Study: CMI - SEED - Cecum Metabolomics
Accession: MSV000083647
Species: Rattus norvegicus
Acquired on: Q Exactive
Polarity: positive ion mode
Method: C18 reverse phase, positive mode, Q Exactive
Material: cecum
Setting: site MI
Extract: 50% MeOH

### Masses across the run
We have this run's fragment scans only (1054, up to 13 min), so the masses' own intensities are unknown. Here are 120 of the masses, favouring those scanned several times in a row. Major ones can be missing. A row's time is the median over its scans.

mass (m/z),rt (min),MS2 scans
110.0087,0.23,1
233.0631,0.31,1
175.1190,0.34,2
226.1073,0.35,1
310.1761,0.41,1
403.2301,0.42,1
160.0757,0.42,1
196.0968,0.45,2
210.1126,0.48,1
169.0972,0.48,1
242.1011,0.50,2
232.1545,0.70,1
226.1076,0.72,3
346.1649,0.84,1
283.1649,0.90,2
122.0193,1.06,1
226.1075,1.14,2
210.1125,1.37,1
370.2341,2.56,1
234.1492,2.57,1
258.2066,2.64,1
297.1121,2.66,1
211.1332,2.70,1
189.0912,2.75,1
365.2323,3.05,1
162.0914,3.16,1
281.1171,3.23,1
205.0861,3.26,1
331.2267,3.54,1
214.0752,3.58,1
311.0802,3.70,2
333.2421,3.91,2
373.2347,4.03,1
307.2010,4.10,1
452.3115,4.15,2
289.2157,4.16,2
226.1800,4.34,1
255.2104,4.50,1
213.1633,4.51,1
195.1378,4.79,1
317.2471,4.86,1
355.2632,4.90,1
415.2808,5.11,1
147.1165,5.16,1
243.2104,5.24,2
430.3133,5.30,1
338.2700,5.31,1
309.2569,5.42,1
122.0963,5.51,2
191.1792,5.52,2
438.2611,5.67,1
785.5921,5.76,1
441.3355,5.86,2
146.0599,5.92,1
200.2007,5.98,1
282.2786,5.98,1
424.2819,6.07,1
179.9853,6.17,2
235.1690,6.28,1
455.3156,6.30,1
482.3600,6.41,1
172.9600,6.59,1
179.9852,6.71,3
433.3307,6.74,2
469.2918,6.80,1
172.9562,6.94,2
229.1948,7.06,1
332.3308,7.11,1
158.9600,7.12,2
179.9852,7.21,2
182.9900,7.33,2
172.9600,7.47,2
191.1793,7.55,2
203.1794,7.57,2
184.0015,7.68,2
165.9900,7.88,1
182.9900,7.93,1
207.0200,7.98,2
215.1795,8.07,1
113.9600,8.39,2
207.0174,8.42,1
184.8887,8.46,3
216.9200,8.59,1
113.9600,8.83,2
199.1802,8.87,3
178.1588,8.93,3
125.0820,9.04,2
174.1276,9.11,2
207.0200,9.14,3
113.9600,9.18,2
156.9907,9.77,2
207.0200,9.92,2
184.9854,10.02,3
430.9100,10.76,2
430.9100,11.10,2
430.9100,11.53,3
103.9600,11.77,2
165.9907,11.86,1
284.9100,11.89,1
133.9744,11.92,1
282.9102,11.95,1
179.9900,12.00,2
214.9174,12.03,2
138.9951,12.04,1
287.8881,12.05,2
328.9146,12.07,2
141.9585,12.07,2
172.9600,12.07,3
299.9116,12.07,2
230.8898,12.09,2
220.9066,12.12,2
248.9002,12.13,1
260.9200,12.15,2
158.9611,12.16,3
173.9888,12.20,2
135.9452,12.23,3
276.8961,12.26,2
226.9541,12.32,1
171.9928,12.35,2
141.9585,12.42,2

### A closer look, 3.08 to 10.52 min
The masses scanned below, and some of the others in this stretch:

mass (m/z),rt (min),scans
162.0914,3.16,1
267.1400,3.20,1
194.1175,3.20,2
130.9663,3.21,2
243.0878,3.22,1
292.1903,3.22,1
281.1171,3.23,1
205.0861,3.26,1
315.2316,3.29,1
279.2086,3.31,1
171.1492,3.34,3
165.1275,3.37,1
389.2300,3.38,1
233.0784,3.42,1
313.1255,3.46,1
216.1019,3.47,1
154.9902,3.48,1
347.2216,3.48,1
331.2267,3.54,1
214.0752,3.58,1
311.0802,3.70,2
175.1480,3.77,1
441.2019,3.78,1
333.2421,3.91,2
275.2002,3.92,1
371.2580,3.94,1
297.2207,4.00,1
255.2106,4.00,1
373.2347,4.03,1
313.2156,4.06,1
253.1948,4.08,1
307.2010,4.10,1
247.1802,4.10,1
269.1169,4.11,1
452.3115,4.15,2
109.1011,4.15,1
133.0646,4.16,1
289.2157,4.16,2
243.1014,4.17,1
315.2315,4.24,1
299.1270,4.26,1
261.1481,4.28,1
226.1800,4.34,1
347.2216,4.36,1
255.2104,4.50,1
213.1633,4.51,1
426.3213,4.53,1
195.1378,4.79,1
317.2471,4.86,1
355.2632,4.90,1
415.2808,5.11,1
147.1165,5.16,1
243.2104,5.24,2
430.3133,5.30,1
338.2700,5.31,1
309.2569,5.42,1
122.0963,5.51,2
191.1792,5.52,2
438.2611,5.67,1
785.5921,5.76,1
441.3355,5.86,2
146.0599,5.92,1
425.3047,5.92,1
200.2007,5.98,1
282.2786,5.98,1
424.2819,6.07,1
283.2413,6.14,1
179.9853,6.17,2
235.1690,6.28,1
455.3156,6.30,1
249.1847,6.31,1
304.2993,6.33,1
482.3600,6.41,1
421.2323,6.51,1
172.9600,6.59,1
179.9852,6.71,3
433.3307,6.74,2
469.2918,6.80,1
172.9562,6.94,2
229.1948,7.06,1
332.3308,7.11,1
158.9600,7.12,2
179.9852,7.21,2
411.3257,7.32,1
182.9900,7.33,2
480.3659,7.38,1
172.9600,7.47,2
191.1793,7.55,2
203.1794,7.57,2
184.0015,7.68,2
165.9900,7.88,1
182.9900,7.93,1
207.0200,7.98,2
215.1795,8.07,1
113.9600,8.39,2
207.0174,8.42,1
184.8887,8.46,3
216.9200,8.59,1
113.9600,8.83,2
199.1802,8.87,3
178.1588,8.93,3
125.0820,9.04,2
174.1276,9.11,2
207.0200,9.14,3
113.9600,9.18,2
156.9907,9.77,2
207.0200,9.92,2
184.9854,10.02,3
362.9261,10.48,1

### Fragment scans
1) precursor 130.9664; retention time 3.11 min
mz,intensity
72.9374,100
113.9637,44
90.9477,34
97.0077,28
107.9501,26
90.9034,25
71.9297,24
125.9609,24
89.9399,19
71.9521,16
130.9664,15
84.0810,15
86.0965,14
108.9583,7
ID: Likely iron adduct ion: FeC2H5NO2+. (p = 0.97)

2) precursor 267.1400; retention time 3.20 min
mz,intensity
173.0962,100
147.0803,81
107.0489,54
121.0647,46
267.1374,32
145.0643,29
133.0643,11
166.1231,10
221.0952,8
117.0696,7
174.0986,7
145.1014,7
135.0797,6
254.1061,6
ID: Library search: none. Formula candidates: C15H23O2S+, score 0.37. Small ions: 145.1014 C11H13+, 121.0647 C8H9O+, 117.0696 C9H9+, 107.0489 C7H7O+.

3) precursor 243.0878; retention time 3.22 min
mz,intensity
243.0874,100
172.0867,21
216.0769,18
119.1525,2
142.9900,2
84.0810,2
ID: Tentatively lumichrome, Cc1cc2nc3[nH]c(=O)[nH]c(=O)c3nc2cc1C (C12H10N4O2, [M+H]+). (p = 0.58).
Ranked candidates for C12H10N4O2 [M+H]+:
lumichrome, Cc1cc2nc3[nH]c(=O)[nH]c(=O)c3nc2cc1C, p=0.58
Cc1cc(C)c2nc3c(=O)[nH][nH]c(=O)c3nc2c1, p=0.05
6,9-dimethyl-1H-benzo[g]pteridine-2,4-dione, Cc1ccc(C)c2nc3c(=O)[nH]c(=O)[nH]c3nc12, p=0.05
7,9-dimethyl-1H-benzo[g]pteridine-2,4-dione, Cc1cc(C)c2nc3[nH]c(=O)[nH]c(=O)c3nc2c1, p=0.03
something else, p=0.29
Annotated peaks:
243.0874 C12H11N4O2+ (precursor)
216.0769 C11H10N3O2+
172.0867 C10H10N3+

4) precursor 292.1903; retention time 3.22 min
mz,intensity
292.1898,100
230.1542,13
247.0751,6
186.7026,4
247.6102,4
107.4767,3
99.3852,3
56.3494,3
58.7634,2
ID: Likely formula C17H25NO3 ([M+H]+, ion C17H26NO3+).

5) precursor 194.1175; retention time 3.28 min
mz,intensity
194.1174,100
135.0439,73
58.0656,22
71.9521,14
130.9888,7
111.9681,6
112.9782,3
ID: Likely formula C11H16NO2 ([M]+, ion C11H16NO2+). (p = 0.81).
Ranked candidates for C11H16NO2 [M]+:
(4-carboxyphenyl)methyl-trimethylazanium, C[N+](C)(C)Cc1ccc(C(=O)O)cc1, p=0.48
(3-carboxyphenyl)methyl-trimethylazanium, C[N+](C)(C)Cc1cccc(C(=O)O)c1, p=0.03
something else, p=0.49
Annotated peaks:
194.1174 C11H16NO2+ (precursor)
135.0439 C8H7O2+
58.0656 C3H8N+

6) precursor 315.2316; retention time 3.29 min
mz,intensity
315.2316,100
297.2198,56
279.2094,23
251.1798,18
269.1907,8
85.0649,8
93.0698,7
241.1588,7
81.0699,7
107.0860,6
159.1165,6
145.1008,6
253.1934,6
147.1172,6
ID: Ion formula C21H31O2+; adduct and structure open. (p = 1.00). Likely class: Steroids and steroid derivatives.
Ranked candidates:
7-Dehydropregnenolone, CC(=O)C1CCC2C3=CC=C4CC(O)CCC4(C)C3CCC12C as [M+H]+, p=0.23
Alfaxalone, CC(=O)C1CCC2C3CCC4CC(O)CCC4(C)C3C(=O)CC12C as [M+H-H2O]+, p=0.14
7alpha-hydroxypregnenolone, CC(=O)C1CCC2C3C(O)C=C4CC(O)CCC4(C)C3CCC12C as [M+H-H2O]+, p=0.03
something else, p=0.60
Annotated peaks:
315.2316 C21H31O2+ (precursor)
279.2094 C21H27+
269.1907 C19H25O+
251.1798 C19H23+
241.1588 C17H21O+
159.1165 C12H15+
147.1172 C11H15+
145.1008 C11H13+
107.0860 C8H11+
93.0698 C7H9+
85.0649 C5H9O+
81.0699 C6H9+

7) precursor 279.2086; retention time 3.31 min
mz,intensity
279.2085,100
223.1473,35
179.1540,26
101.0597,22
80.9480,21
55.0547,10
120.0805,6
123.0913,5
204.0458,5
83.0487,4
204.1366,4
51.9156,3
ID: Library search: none. No formula scored well. Mass differences fit C4H8 to 223.1473. Small ions: 101.0597 C5H9O2+, 55.0547 C4H7+.

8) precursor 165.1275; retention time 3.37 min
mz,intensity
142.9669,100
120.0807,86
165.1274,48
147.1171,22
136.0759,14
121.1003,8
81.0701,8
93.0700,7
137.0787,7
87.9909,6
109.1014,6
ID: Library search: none. No formula scored well. Mass differences fit H2O to 147.1171. Small ions: 147.1171 C11H15+, 120.0807 C8H10N+, 109.1014 C8H13+, 93.0700 C7H9+, 81.0701 C6H9+.

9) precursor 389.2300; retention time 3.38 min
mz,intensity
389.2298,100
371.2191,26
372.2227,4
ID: Tentatively Arbaprostil, CCCCCC(C)(O)C=CC1C(O)CC(=O)C1CC=CCCCC(=O)O (C21H34O5, [M+Na]+). (p = 0.65). Likely class: Fatty Acyls.
Ranked candidates for C21H34O5 [M+Na]+:
Arbaprostil, CCCCCC(C)(O)C=CC1C(O)CC(=O)C1CC=CCCCC(=O)O, p=0.65
Prostaglandin E2 methyl ester, CCCCCC(O)C=CC1C(O)CC(=O)C1CC=CCCCC(=O)OC, p=0.04
CCCCCC(O)C=CC1C(CCCCCCC(=O)O)=C(C=O)CC1O, p=0.03
something else, p=0.28
Annotated peaks:
389.2298 C21H34NaO5+ (precursor)
371.2191 C21H32NaO4+

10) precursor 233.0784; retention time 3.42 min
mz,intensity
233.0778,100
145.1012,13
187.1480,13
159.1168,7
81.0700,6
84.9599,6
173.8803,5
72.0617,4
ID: Ion formula C11H14NaO4+; adduct and structure open. This scan alone may not settle the call.

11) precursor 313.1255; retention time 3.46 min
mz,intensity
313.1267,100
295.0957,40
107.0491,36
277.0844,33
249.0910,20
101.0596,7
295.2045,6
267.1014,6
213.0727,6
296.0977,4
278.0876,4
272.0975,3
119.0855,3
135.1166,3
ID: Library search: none. No formula scored well. Small ions: 135.1166 C10H15+, 119.0855 C9H11+, 107.0491 C7H7O+, 101.0596 C5H9O2+.

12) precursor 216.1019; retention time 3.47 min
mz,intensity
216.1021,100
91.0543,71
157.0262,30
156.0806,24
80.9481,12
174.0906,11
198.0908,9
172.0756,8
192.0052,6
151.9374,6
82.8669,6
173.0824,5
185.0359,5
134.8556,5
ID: Ion formula probably C13H14NO2+. The call may need more than this one scan. (p = 0.84).
Annotated peaks:
216.1021 C13H14NO2+ (precursor)
198.0908 C13H12NO+
174.0906 C11H12NO+
172.0756 C11H10NO+
156.0806 C11H10N+
91.0543 C7H7+

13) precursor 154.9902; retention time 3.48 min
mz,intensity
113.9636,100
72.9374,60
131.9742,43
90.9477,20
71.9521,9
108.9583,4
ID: Reads as inorganic or metal-containing ion. (p = 0.80)

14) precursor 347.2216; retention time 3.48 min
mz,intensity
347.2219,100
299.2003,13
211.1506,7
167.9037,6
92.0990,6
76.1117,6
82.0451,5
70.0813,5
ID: Ion formula probably C21H31O4+.

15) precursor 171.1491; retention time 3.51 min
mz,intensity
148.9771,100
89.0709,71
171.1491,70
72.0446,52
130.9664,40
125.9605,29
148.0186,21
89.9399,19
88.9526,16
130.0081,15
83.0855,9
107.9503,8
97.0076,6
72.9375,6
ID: Ion formula probably C9H19N2O+. Some main peaks are unassigned, so the spectrum may be mixed.

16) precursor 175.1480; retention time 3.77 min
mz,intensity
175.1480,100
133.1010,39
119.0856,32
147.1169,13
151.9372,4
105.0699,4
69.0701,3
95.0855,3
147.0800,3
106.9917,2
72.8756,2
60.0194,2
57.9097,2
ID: Ion formula C13H19+; adduct and structure open. (p = 1.00).
Ranked candidates for C13H20O [M+H-H2O]+:
2,5,5-trimethyl-1,3,6,7-tetrahydronaphthalen-2-ol, CC1(O)CC=C2C(=CCCC2(C)C)C1, p=0.12
CC1=CC2=CC(O)CC(C)(C)C2CC1 (in silico), p=0.03
something else, p=0.85
Annotated peaks:
175.1480 C13H19+ (precursor)
147.1169 C11H15+
133.1010 C10H13+
119.0856 C9H11+
105.0699 C8H9+
95.0855 C7H11+
69.0701 C5H9+

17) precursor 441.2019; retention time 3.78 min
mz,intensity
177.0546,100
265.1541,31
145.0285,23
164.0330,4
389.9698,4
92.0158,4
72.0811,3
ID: Best structure, with high confidence: Diferuloyl putrescine, COc1cc(C=CC(=O)NCCCCNC(=O)C=Cc2ccc(O)c(OC)c2)ccc1O (C24H28N2O6, [M+H]+). (p = 0.94). Likely class: Cinnamic acids and derivatives.
Ranked candidates for C24H28N2O6 [M+H]+:
Diferuloyl putrescine, COc1cc(C=CC(=O)NCCCCNC(=O)C=Cc2ccc(O)c(OC)c2)ccc1O, p=0.94
something else, p=0.06
Annotated peaks:
265.1541 C14H21N2O3+ (*NCCCCNC(=O)C=Cc1ccc(O)c(OC)c1)
177.0546 C10H9O3+ feruloyl acylium
145.0285 C9H5O2+

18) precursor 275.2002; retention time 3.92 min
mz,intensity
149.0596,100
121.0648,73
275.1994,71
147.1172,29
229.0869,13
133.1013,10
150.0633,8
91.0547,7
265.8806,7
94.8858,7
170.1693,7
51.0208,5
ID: Ion formula C18H27O2+; adduct and structure open. (p = 0.99).
Annotated peaks:
275.1994 C18H27O2+ (precursor)
149.0596 C9H9O2+
147.1172 C11H15+
133.1013 C10H13+
121.0648 C8H9O+
91.0547 C7H7+

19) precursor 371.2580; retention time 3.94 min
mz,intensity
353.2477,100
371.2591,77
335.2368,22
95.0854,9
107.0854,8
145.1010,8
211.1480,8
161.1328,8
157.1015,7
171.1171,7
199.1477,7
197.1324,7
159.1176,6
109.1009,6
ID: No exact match. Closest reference: 12-Ketolithocholic acid, CC(CCC(=O)O)C1CCC2C3CCC4CC(O)CCC4(C)C3CC(=O)C12C ([M+H-H2O]+ 373.2737), shifted by -2.0157 (-H2). (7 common, 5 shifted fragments) Ion formula C24H35O3+. The link is tentative.
Annotated peaks:
371.2591 C24H35O3+ (precursor)
353.2477 C24H33O2+
335.2368 C24H31O+
211.1480 C16H19+
199.1477 C15H19+
197.1324 C15H17+
171.1171 C13H15+
161.1328 C12H17+
159.1176 C12H15+
157.1015 C12H13+
145.1010 C11H13+
109.1009 C8H13+
107.0854 C8H11+
95.0854 C7H11+

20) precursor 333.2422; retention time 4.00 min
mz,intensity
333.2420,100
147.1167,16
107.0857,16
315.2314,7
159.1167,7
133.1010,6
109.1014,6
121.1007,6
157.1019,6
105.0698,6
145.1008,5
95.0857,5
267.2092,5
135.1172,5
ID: Ion formula C21H33O3+; adduct and structure open. (p = 1.00). Likely class: Steroids and steroid derivatives.
Annotated peaks:
333.2420 C21H33O3+ (precursor)
315.2314 C21H31O2+
159.1167 C12H15+
157.1019 C12H13+
147.1167 C11H15+
145.1008 C11H13+
135.1172 C10H15+
133.1010 C10H13+
121.1007 C9H13+
109.1014 C8H13+
107.0857 C8H11+
105.0698 C8H9+
95.0857 C7H11+

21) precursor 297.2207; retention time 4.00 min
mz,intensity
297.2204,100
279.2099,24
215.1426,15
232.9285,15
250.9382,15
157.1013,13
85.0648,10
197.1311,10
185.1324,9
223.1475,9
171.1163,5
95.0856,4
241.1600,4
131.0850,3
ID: Ion formula C21H29O+; adduct and structure open. (p = 0.99). Likely class: Steroids and steroid derivatives. Possibly formed in the source.
Annotated peaks:
297.2204 C21H29O+ (precursor)
279.2099 C21H27+
223.1475 C17H19+
215.1426 C15H19O+
185.1324 C14H17+
171.1163 C13H15+
157.1013 C12H13+
131.0850 C10H11+
95.0856 C7H11+
85.0648 C5H9O+

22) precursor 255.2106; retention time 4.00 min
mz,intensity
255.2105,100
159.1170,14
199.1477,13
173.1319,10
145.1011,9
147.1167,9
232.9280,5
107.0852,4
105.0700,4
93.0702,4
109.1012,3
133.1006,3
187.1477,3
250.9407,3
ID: Ion formula C19H27+; adduct and structure open. (p = 1.00). Likely class: Steroids and steroid derivatives.
Annotated peaks:
255.2105 C19H27+ (precursor)
199.1477 C15H19+
187.1477 C14H19+
173.1319 C13H17+
159.1170 C12H15+
147.1167 C11H15+
145.1011 C11H13+
133.1006 C10H13+
109.1012 C8H13+
107.0852 C8H11+
105.0700 C8H9+
93.0702 C7H9+

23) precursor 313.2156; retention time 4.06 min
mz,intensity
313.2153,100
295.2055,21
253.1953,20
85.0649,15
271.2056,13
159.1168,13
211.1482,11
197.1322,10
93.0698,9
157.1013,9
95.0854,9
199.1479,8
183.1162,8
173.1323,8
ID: Ion formula C21H29O2+; adduct and structure open. (p = 1.00).
Annotated peaks:
313.2153 C21H29O2+ (precursor)
295.2055 C21H27O+
271.2056 C19H27O+
253.1953 C19H25+
211.1482 C16H19+
199.1479 C15H19+
197.1322 C15H17+
183.1162 C14H15+
173.1323 C13H17+
159.1168 C12H15+
157.1013 C12H13+
95.0854 C7H11+
93.0698 C7H9+
85.0649 C5H9O+

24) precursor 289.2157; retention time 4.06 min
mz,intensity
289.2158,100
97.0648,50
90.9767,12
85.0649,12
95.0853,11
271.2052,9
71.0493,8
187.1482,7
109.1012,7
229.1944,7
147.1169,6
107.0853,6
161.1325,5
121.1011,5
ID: Ion formula C19H29O2+; adduct and structure open. (p = 1.00).
Annotated peaks:
289.2158 C19H29O2+ (precursor)
271.2052 C19H27O+
229.1944 C17H25+
187.1482 C14H19+
161.1325 C12H17+
147.1169 C11H15+
121.1011 C9H13+
109.1012 C8H13+
107.0853 C8H11+
97.0648 C6H9O+
95.0853 C7H11+
85.0649 C5H9O+
71.0493 C4H7O+

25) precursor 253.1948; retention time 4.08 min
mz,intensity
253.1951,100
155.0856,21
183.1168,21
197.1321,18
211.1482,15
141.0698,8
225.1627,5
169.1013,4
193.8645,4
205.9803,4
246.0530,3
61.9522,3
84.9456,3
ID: Ion formula C19H25+; adduct and structure open. (p = 1.00).
Annotated peaks:
253.1951 C19H25+ (precursor)
211.1482 C16H19+
197.1321 C15H17+
183.1168 C14H15+
169.1013 C13H13+
155.0856 C12H11+
141.0698 C11H9+

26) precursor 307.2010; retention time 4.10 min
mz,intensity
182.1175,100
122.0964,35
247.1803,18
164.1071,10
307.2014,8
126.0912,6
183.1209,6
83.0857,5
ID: Ion formula probably C17H27N2O3+. (p = 0.51).
Annotated peaks:
307.2014 C17H27N2O3+ (precursor)
247.1803 C15H23N2O+
182.1175 C10H16NO2+
164.1071 C10H14NO+
126.0912 C7H12NO+
122.0964 C8H12N+
83.0857 C6H11+

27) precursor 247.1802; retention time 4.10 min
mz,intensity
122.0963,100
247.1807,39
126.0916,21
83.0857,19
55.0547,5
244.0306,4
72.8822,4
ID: Ion formula C15H23N2O+; adduct and structure open. (p = 0.98).
Annotated peaks:
247.1807 C15H23N2O+ (precursor)
126.0916 C7H12NO+
122.0963 C8H12N+
83.0857 C6H11+
55.0547 C4H7+

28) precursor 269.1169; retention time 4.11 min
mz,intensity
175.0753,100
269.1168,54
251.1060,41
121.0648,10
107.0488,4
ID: Ion formula C17H17O3+; adduct and structure open. (p = 1.00).
Annotated peaks:
269.1168 C17H17O3+ (precursor)
251.1060 C17H15O2+
175.0753 C11H11O2+
121.0648 C8H9O+

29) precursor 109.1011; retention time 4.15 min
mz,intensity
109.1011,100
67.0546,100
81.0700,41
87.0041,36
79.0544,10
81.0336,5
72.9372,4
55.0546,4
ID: Ion formula C8H13+; adduct and structure open. (p = 1.00).
Annotated peaks:
109.1011 C8H13+ (precursor)
81.0700 C6H9+
79.0544 C6H7+
67.0546 C5H7+
55.0546 C4H7+

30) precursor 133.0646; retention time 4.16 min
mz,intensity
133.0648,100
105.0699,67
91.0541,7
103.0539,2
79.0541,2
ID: Ion formula C9H9O+; adduct and structure open. (p = 1.00).
Annotated peaks:
133.0648 C9H9O+ (precursor)
105.0699 C8H9+
91.0541 C7H7+

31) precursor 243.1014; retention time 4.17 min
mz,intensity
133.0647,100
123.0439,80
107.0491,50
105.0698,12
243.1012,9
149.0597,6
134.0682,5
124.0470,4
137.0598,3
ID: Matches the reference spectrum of Equol. Formula C15H14O3, ion [M+H]+, structure Oc1ccc(C2COc3cc(O)ccc3C2)cc1. Belongs to Isoflavonoids.
Annotated peaks:
243.1012 C15H15O3+ (precursor)
149.0597 C9H9O2+ (*C1COc2cc(O)ccc2C1)
137.0598 C8H9O2+
133.0647 C9H9O+
123.0439 C7H7O2+
107.0491 C7H7O+ hydroxybenzyl
105.0698 C8H9+

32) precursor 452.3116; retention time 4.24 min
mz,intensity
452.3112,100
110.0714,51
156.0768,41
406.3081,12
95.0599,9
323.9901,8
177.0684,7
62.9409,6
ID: Likely formula C24H41N3O5 ([M+H]+, ion C24H42N3O5+). (p = 0.92). Likely class: Carboxylic acids and derivatives.
Ranked candidates for C24H41N3O5 [M+H]+:
O=C(O)CCCCCCCCCCCCCCCCC(=O)NC(Cc1cnc[nH]1)C(=O)O (in silico), p=0.12
O=C(CCCCCCCC1OC1CCCCCCCCO)NC(Cc1cnc[nH]1)C(=O)O (in silico), p=0.04
something else, p=0.84
Annotated peaks:
452.3112 C24H42N3O5+ (precursor)
156.0768 C6H10N3O2+
110.0714 C5H8N3+
95.0599 C5H7N2+

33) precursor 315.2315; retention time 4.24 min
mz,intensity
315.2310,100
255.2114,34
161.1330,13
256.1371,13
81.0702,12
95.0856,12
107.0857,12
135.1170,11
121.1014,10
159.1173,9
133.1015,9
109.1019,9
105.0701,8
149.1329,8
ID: Ion formula C21H31O2+; adduct and structure open. (p = 1.00).
Annotated peaks:
315.2310 C21H31O2+ (precursor)
255.2114 C19H27+
161.1330 C12H17+
159.1173 C12H15+
149.1329 C11H17+
135.1170 C10H15+
133.1015 C10H13+
121.1014 C9H13+
109.1019 C8H13+
107.0857 C8H11+
105.0701 C8H9+
95.0856 C7H11+
81.0702 C6H9+

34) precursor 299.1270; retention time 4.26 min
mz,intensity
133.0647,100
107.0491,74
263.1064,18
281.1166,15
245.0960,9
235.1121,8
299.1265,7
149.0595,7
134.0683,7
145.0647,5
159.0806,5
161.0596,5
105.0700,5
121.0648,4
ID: [M+H]+ of Enterolactone (C18H18O4); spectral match. O=C1OCC(Cc2cccc(O)c2)C1Cc1cccc(O)c1.
Annotated peaks:
299.1265 C18H19O4+ (precursor)
281.1166 C18H17O3+
263.1064 C18H15O2+
245.0960 C18H13O+
235.1121 C17H15O+
161.0596 C10H9O2+
159.0806 C11H11O+
149.0595 C9H9O2+
145.0647 C10H9O+
133.0647 C9H9O+
121.0648 C8H9O+
107.0491 C7H7O+ (*Cc1cccc(O)c1)
105.0700 C8H9+

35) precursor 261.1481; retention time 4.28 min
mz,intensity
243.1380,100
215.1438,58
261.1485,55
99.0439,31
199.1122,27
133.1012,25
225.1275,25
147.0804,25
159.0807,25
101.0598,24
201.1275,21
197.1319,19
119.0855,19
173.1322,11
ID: Likely formula C16H20O3 ([M+H]+, ion C16H21O3+). (p = 0.79).
Ranked candidates:
CC(O)C=CC1C=CC(=O)C1=CCCCCCC(=O)O as [M+H-H2O]+, p=0.07
CC=CCC1C=CC(=O)C1=CCC1CCCC(=O)O1 as [M+H]+, p=0.05
something else, p=0.88
Annotated peaks:
261.1485 C16H21O3+ (precursor)
243.1380 C16H19O2+
225.1275 C16H17O+
215.1438 C15H19O+
201.1275 C14H17O+
199.1122 C14H15O+
197.1319 C15H17+
173.1322 C13H17+
159.0807 C11H11O+
147.0804 C10H11O+
133.1012 C10H13+
119.0855 C9H11+
101.0598 C5H9O2+
99.0439 C5H7O2+

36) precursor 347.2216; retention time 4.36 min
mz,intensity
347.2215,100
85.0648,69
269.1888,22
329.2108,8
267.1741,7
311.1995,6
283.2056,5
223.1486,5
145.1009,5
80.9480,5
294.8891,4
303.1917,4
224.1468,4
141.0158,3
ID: Likely formula C21H30O4 ([M+H]+, ion C21H31O4+). (p = 0.94). Likely class: Steroids and steroid derivatives.
Ranked candidates for C21H30O4 [M+H]+:
CC(=O)C1CCC2C3=CC(=O)C4CC(O)CCC4(C)C3C(O)CC12C, p=0.11
CC(=O)C1CCC2C3=CC(=O)C4CC(O)C(O)CC4(C)C3CCC12C, p=0.06
CC(=O)C1CCC2C3C(=O)C=C4CC(O)CCC4(C)C3C(O)CC12C, p=0.05
CC(=O)C1CCC2C3CC(O)C4=CC(=O)CC(O)C4(C)C3CCC12C, p=0.04
something else, p=0.74
Annotated peaks:
347.2215 C21H31O4+ (precursor)
329.2108 C21H29O3+
311.1995 C21H27O2+
283.2056 C20H27O+
269.1888 C19H25O+
267.1741 C19H23O+
145.1009 C11H13+
85.0648 C5H9O+

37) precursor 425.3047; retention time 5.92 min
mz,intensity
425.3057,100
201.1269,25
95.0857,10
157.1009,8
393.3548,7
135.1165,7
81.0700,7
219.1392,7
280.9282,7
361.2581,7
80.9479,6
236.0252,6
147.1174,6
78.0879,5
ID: Ion formula probably C28H41O3+. (p = 0.82).
Annotated peaks:
425.3057 C28H41O3+ (precursor)
201.1269 C14H17O+
157.1009 C12H13+
147.1174 C11H15+
135.1165 C10H15+
95.0857 C7H11+
81.0700 C6H9+

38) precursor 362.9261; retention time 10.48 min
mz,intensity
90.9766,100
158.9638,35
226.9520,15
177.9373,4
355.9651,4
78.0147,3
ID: Reads as salt cluster ion. (p = 0.80)

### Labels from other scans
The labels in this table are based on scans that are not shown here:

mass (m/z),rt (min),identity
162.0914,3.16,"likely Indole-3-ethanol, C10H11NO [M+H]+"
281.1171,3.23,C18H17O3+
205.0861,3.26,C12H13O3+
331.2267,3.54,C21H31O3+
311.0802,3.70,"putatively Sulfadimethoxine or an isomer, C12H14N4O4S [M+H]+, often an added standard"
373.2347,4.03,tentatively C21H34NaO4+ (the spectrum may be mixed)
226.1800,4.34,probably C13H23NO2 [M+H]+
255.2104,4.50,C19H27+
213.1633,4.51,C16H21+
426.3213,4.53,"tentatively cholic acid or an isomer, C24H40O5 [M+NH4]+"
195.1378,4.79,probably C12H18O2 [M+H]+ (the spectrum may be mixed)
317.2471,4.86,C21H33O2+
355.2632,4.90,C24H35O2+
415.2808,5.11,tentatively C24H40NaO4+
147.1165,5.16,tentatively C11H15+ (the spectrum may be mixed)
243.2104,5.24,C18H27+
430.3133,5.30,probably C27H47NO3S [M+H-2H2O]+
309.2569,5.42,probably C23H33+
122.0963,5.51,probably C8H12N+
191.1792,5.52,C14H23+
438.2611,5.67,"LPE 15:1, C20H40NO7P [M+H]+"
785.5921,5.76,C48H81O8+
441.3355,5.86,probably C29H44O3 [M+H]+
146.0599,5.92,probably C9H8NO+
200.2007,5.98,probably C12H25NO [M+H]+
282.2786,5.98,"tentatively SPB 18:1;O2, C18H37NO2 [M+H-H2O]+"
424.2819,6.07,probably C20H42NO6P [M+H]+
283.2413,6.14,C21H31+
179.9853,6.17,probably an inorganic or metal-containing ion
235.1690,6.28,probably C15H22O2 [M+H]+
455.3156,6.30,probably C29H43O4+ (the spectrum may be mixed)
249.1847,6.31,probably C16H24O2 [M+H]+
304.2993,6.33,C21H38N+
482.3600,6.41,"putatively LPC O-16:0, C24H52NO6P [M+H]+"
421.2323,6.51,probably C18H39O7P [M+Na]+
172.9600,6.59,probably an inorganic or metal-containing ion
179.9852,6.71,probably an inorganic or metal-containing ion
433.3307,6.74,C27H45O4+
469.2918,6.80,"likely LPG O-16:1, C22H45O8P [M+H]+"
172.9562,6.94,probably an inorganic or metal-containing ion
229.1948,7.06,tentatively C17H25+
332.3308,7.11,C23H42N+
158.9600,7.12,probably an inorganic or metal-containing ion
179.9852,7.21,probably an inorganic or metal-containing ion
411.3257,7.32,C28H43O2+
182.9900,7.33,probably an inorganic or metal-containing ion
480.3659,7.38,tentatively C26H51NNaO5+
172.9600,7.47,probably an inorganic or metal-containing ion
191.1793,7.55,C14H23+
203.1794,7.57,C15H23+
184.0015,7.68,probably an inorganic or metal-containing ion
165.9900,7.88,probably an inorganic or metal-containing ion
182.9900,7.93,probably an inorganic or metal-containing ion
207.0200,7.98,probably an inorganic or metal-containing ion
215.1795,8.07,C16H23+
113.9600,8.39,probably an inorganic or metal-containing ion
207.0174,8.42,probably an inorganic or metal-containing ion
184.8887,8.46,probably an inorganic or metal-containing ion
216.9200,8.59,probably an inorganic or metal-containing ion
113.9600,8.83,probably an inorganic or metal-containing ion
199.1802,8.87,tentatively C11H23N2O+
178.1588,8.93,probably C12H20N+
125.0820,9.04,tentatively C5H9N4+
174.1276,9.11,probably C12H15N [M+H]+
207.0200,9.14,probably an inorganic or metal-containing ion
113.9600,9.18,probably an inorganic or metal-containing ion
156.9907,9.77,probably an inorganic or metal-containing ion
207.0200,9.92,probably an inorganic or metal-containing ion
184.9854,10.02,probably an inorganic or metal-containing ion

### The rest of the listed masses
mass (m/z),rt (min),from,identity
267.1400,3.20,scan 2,unknown
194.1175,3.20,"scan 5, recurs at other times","probably C11H16NO2 [M]+ (perhaps background, or a peak's tail)"
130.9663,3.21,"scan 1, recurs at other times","probably an iron adduct ion (perhaps background, or a peak's tail)"
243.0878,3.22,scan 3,"tentatively lumichrome, C12H10N4O2 [M+H]+"
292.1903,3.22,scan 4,probably C17H25NO3 [M+H]+
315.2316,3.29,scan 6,C21H31O2+
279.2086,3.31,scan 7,unknown
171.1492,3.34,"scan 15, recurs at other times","tentatively C9H19N2O+ (the spectrum may be mixed) (perhaps background, or a peak's tail)"
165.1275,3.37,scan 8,unknown
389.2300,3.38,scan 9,"tentatively Arbaprostil, C21H34O5 [M+Na]+"
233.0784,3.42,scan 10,probably C11H14NaO4+
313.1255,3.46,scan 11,unknown
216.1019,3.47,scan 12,tentatively C13H14NO2+
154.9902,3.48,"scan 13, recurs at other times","probably an inorganic or metal-containing ion (perhaps background, or a peak's tail)"
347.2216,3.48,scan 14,tentatively C21H31O4+
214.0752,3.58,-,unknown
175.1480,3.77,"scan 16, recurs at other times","C13H19+ (perhaps background, or a peak's tail)"
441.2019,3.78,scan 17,"Diferuloyl putrescine, C24H28N2O6 [M+H]+"
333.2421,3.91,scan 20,C21H33O3+
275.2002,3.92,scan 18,C18H27O2+
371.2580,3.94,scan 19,C24H35O3+
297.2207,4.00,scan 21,C21H29O+
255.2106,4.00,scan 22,C19H27+
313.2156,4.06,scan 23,C21H29O2+
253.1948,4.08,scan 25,C19H25+
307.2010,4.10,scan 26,tentatively C17H27N2O3+
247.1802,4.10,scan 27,C15H23N2O+
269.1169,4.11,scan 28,C17H17O3+
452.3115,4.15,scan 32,probably C24H41N3O5 [M+H]+
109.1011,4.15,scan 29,C8H13+
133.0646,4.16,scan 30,C9H9O+
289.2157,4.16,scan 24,C19H29O2+
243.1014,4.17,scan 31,"putatively Equol, C15H14O3 [M+H]+"
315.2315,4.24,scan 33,C21H31O2+
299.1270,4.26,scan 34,"putatively Enterolactone, C18H18O4 [M+H]+"
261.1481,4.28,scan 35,probably C16H20O3 [M+H]+
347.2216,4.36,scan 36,probably C21H30O4 [M+H]+
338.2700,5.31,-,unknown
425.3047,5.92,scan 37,tentatively C28H41O3+
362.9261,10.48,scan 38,probably a salt cluster ion